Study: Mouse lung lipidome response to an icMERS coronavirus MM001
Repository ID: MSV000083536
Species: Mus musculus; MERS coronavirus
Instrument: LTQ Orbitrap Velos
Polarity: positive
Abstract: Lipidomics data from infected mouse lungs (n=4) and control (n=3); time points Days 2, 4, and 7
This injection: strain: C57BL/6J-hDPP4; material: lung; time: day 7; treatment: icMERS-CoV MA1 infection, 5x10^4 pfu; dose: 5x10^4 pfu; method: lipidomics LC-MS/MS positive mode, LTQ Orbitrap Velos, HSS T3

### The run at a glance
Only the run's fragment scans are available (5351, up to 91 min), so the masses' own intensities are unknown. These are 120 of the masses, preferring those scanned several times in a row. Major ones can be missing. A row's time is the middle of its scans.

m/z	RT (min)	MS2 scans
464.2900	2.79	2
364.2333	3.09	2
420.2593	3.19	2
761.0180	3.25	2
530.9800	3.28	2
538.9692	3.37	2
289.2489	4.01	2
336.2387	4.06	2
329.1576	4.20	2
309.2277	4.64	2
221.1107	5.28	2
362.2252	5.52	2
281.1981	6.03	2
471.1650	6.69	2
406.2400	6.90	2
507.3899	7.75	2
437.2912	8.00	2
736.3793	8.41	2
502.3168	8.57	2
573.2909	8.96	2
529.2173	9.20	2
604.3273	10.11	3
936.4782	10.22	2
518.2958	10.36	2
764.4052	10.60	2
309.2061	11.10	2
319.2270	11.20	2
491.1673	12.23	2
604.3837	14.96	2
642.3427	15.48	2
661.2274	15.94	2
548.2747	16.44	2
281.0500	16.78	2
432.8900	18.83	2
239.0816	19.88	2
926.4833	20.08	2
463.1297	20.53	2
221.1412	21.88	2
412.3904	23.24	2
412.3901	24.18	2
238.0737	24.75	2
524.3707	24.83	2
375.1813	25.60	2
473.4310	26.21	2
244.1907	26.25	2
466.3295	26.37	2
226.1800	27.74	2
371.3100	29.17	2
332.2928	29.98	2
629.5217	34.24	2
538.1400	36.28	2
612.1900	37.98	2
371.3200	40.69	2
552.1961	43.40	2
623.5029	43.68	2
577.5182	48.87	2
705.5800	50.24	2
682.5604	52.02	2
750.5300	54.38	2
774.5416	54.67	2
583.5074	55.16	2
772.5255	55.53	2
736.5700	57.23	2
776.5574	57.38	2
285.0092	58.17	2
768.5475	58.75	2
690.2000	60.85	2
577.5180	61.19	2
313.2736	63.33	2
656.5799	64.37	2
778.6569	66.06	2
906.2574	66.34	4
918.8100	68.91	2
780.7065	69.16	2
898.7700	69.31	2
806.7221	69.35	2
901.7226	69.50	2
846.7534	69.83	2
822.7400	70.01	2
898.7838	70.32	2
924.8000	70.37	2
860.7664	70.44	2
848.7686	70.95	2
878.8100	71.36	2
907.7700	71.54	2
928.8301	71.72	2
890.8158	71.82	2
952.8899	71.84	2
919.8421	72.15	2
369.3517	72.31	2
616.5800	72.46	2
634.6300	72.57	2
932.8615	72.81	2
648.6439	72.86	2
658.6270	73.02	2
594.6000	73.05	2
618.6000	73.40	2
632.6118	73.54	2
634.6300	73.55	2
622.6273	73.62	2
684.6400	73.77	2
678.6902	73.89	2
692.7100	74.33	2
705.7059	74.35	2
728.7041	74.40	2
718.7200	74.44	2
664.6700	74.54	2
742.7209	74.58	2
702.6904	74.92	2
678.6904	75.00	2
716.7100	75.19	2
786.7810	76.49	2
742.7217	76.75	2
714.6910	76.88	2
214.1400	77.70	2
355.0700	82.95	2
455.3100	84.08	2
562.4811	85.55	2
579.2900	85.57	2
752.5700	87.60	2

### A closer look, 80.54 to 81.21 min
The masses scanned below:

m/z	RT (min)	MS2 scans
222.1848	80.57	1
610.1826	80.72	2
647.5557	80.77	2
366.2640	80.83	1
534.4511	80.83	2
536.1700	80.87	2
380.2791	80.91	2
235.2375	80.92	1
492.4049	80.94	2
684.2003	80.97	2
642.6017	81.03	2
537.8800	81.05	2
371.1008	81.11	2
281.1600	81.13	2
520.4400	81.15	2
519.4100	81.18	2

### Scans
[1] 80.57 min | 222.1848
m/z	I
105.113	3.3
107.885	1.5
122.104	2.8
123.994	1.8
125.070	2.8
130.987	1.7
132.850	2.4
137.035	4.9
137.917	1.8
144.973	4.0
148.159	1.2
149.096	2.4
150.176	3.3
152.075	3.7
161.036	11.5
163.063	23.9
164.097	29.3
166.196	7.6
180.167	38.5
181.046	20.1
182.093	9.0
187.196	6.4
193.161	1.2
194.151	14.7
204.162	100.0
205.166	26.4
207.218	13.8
Ion formula probably C14H24NO+. Some main peaks are unassigned, so the spectrum may be mixed.

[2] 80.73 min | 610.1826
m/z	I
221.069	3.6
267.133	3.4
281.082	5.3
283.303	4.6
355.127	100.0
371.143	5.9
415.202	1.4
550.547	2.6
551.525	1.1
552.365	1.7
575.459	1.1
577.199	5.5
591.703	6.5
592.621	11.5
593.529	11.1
Likely siloxane background ion. A better scan would help confirm this.

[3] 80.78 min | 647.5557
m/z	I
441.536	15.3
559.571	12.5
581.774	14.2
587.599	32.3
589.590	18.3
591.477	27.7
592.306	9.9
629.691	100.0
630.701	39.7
The ion is C39H76NaO5+. A better scan would help confirm this.

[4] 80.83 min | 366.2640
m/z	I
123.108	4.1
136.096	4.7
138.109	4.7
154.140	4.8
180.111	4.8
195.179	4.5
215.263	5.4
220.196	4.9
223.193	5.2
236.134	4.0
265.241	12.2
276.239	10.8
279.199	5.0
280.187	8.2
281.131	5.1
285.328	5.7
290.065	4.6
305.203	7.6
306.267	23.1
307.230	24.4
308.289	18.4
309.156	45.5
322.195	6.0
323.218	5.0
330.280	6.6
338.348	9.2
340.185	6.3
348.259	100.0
Ion formula probably C21H36NO4+.

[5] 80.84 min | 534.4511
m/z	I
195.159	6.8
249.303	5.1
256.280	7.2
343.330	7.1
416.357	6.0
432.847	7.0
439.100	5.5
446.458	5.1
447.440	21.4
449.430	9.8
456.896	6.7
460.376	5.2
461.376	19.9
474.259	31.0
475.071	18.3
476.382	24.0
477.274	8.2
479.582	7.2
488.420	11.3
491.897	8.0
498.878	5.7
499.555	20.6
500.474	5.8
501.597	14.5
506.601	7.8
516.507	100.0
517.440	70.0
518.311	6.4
Ion formula probably C33H60NO4+. A better scan would help confirm this.

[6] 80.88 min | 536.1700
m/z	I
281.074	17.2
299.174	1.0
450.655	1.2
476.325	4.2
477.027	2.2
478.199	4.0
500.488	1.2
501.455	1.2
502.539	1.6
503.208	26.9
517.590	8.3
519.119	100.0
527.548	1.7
Likely siloxane background ion. A better scan would help confirm this.

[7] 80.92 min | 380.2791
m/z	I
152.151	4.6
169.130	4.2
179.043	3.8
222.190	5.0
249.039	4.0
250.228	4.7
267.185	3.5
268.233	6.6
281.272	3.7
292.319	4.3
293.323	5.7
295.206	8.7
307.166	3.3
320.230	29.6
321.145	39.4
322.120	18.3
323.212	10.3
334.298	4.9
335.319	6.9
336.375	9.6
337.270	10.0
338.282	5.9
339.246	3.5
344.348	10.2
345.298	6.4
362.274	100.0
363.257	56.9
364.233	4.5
Ion formula probably C22H38NO4+. Some main peaks are unassigned, so the spectrum may be mixed.

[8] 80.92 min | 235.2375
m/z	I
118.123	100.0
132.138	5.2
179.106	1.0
The ion is C12H31N2O2+.
Peaks:
118.123: C6H16NO+
132.138: C7H18NO+

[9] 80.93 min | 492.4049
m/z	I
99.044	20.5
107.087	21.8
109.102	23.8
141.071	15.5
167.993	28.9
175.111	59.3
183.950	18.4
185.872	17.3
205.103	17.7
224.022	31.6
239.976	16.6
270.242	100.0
Small ions: 109.102 C8H13+, 99.044 C5H7O2+. No formula scored well. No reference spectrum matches.

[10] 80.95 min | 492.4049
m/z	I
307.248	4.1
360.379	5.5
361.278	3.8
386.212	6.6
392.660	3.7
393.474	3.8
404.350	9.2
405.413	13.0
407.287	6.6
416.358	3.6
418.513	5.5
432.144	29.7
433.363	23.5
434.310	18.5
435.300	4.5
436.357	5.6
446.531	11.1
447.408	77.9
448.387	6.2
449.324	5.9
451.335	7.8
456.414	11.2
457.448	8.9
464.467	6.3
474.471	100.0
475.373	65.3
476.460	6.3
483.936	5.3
Ion formula probably C30H54NO4+.

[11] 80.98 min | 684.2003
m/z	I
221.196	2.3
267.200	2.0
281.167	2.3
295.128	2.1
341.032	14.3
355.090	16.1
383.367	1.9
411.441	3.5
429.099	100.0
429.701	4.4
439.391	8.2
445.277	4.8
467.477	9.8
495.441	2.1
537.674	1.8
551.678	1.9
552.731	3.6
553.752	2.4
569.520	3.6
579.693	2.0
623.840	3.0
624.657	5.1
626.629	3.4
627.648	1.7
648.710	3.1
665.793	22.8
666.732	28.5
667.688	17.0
Likely siloxane background ion. A better scan would help confirm this.

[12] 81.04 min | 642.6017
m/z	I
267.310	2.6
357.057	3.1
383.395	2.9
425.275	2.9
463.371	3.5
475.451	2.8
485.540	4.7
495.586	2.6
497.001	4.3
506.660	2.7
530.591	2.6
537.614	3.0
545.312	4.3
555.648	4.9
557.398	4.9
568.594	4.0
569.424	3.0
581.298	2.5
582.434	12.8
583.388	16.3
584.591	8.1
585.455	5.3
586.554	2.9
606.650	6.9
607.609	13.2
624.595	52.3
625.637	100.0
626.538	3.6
Ion formula probably C39H80NO5+.

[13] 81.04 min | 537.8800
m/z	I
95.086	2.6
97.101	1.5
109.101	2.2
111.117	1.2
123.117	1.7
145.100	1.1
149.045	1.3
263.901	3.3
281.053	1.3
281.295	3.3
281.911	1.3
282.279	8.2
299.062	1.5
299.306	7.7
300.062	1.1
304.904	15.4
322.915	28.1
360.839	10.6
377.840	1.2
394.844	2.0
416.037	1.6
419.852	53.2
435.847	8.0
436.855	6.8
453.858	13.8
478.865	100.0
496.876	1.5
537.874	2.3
Likely inorganic or metal-containing ion.

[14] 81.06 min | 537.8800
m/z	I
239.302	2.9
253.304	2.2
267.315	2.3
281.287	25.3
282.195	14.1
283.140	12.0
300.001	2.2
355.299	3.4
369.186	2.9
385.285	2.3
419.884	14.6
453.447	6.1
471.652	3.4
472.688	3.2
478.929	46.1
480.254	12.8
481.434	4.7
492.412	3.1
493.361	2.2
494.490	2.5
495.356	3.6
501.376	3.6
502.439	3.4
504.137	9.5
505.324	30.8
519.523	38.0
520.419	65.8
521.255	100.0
Likely inorganic or metal-containing ion. A better scan would help confirm this.

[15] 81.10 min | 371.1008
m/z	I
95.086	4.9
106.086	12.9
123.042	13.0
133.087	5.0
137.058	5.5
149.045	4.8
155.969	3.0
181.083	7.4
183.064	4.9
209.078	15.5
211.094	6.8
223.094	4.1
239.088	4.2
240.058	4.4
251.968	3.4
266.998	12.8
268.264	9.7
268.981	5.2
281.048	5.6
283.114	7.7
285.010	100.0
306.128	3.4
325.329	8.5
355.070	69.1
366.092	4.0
Likely siloxane background ion.

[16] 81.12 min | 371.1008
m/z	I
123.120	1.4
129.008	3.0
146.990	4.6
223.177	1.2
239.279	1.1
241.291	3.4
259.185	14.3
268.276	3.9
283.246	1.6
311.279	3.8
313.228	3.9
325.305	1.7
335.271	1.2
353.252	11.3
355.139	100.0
Likely siloxane background ion. A better scan would help confirm this.

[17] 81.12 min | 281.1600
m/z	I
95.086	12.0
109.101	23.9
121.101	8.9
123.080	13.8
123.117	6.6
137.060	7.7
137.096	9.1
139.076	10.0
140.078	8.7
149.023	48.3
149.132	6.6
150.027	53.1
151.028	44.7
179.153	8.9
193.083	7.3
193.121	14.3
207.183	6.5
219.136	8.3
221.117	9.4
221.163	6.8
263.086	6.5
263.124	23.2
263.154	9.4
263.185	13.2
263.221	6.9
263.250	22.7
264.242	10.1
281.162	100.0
Small ions: 149.132 C11H17+. No formula scored well. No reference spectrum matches.

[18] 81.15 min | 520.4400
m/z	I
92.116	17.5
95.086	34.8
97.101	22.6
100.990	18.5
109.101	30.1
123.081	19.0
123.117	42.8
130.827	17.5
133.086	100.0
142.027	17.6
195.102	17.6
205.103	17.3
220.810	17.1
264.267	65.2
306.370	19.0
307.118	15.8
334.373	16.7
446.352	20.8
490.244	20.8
Ranked ion formulas (unconfirmed): C29H62NO4S+, score 0.50. The first would be C29H61NO4S as [M+H]+. If C29H62NO4S+: fragments: 264.267 C18H34N+, 205.103 C13H17S+, 123.117 C9H15+, 123.081 C8H11O+, 109.101 C8H13+, 97.101 C7H13+, 95.086 C7H11+. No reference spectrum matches.

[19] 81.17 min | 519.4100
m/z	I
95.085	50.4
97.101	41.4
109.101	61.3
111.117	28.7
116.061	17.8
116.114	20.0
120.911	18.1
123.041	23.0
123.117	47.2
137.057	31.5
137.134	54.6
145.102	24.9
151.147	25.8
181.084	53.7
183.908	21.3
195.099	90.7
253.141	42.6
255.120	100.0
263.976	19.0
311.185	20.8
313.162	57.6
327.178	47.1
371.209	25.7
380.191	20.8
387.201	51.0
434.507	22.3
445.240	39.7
Small ions: 145.102 C11H13+, 137.134 C10H17+, 123.117 C9H15+, 111.117 C8H15+, 109.101 C8H13+, 97.101 C7H13+, 95.085 C7H11+. No formula scored well. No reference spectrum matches.

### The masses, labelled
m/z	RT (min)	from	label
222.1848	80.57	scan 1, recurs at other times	tentatively C14H24NO+ (the spectrum may be mixed) (perhaps background, or a peak's tail)
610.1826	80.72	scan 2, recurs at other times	probably a siloxane background ion (perhaps background, or a peak's tail)
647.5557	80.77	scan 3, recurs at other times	probably C39H76NaO5+ (perhaps background, or a peak's tail)
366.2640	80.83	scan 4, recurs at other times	tentatively C21H36NO4+ (perhaps background, or a peak's tail)
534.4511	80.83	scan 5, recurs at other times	tentatively C33H60NO4+ (perhaps background, or a peak's tail)
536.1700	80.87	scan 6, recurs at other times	probably a siloxane background ion (perhaps background, or a peak's tail)
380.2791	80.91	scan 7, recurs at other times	tentatively C22H38NO4+ (the spectrum may be mixed) (perhaps background, or a peak's tail)
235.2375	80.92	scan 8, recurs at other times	C12H31N2O2+ (perhaps background, or a peak's tail)
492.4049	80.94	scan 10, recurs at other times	tentatively C30H54NO4+ (perhaps background, or a peak's tail)
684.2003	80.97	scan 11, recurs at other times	probably a siloxane background ion (perhaps background, or a peak's tail)
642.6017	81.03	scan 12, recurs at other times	tentatively C39H80NO5+ (perhaps background, or a peak's tail)
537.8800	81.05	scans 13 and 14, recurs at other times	probably an inorganic or metal-containing ion (perhaps background, or a peak's tail)
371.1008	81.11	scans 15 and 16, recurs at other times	probably a siloxane background ion (perhaps background, or a peak's tail)
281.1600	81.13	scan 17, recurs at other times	no label (perhaps background, or a peak's tail)
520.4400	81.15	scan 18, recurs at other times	no label (perhaps background, or a peak's tail)
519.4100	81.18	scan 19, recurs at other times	no label (perhaps background, or a peak's tail)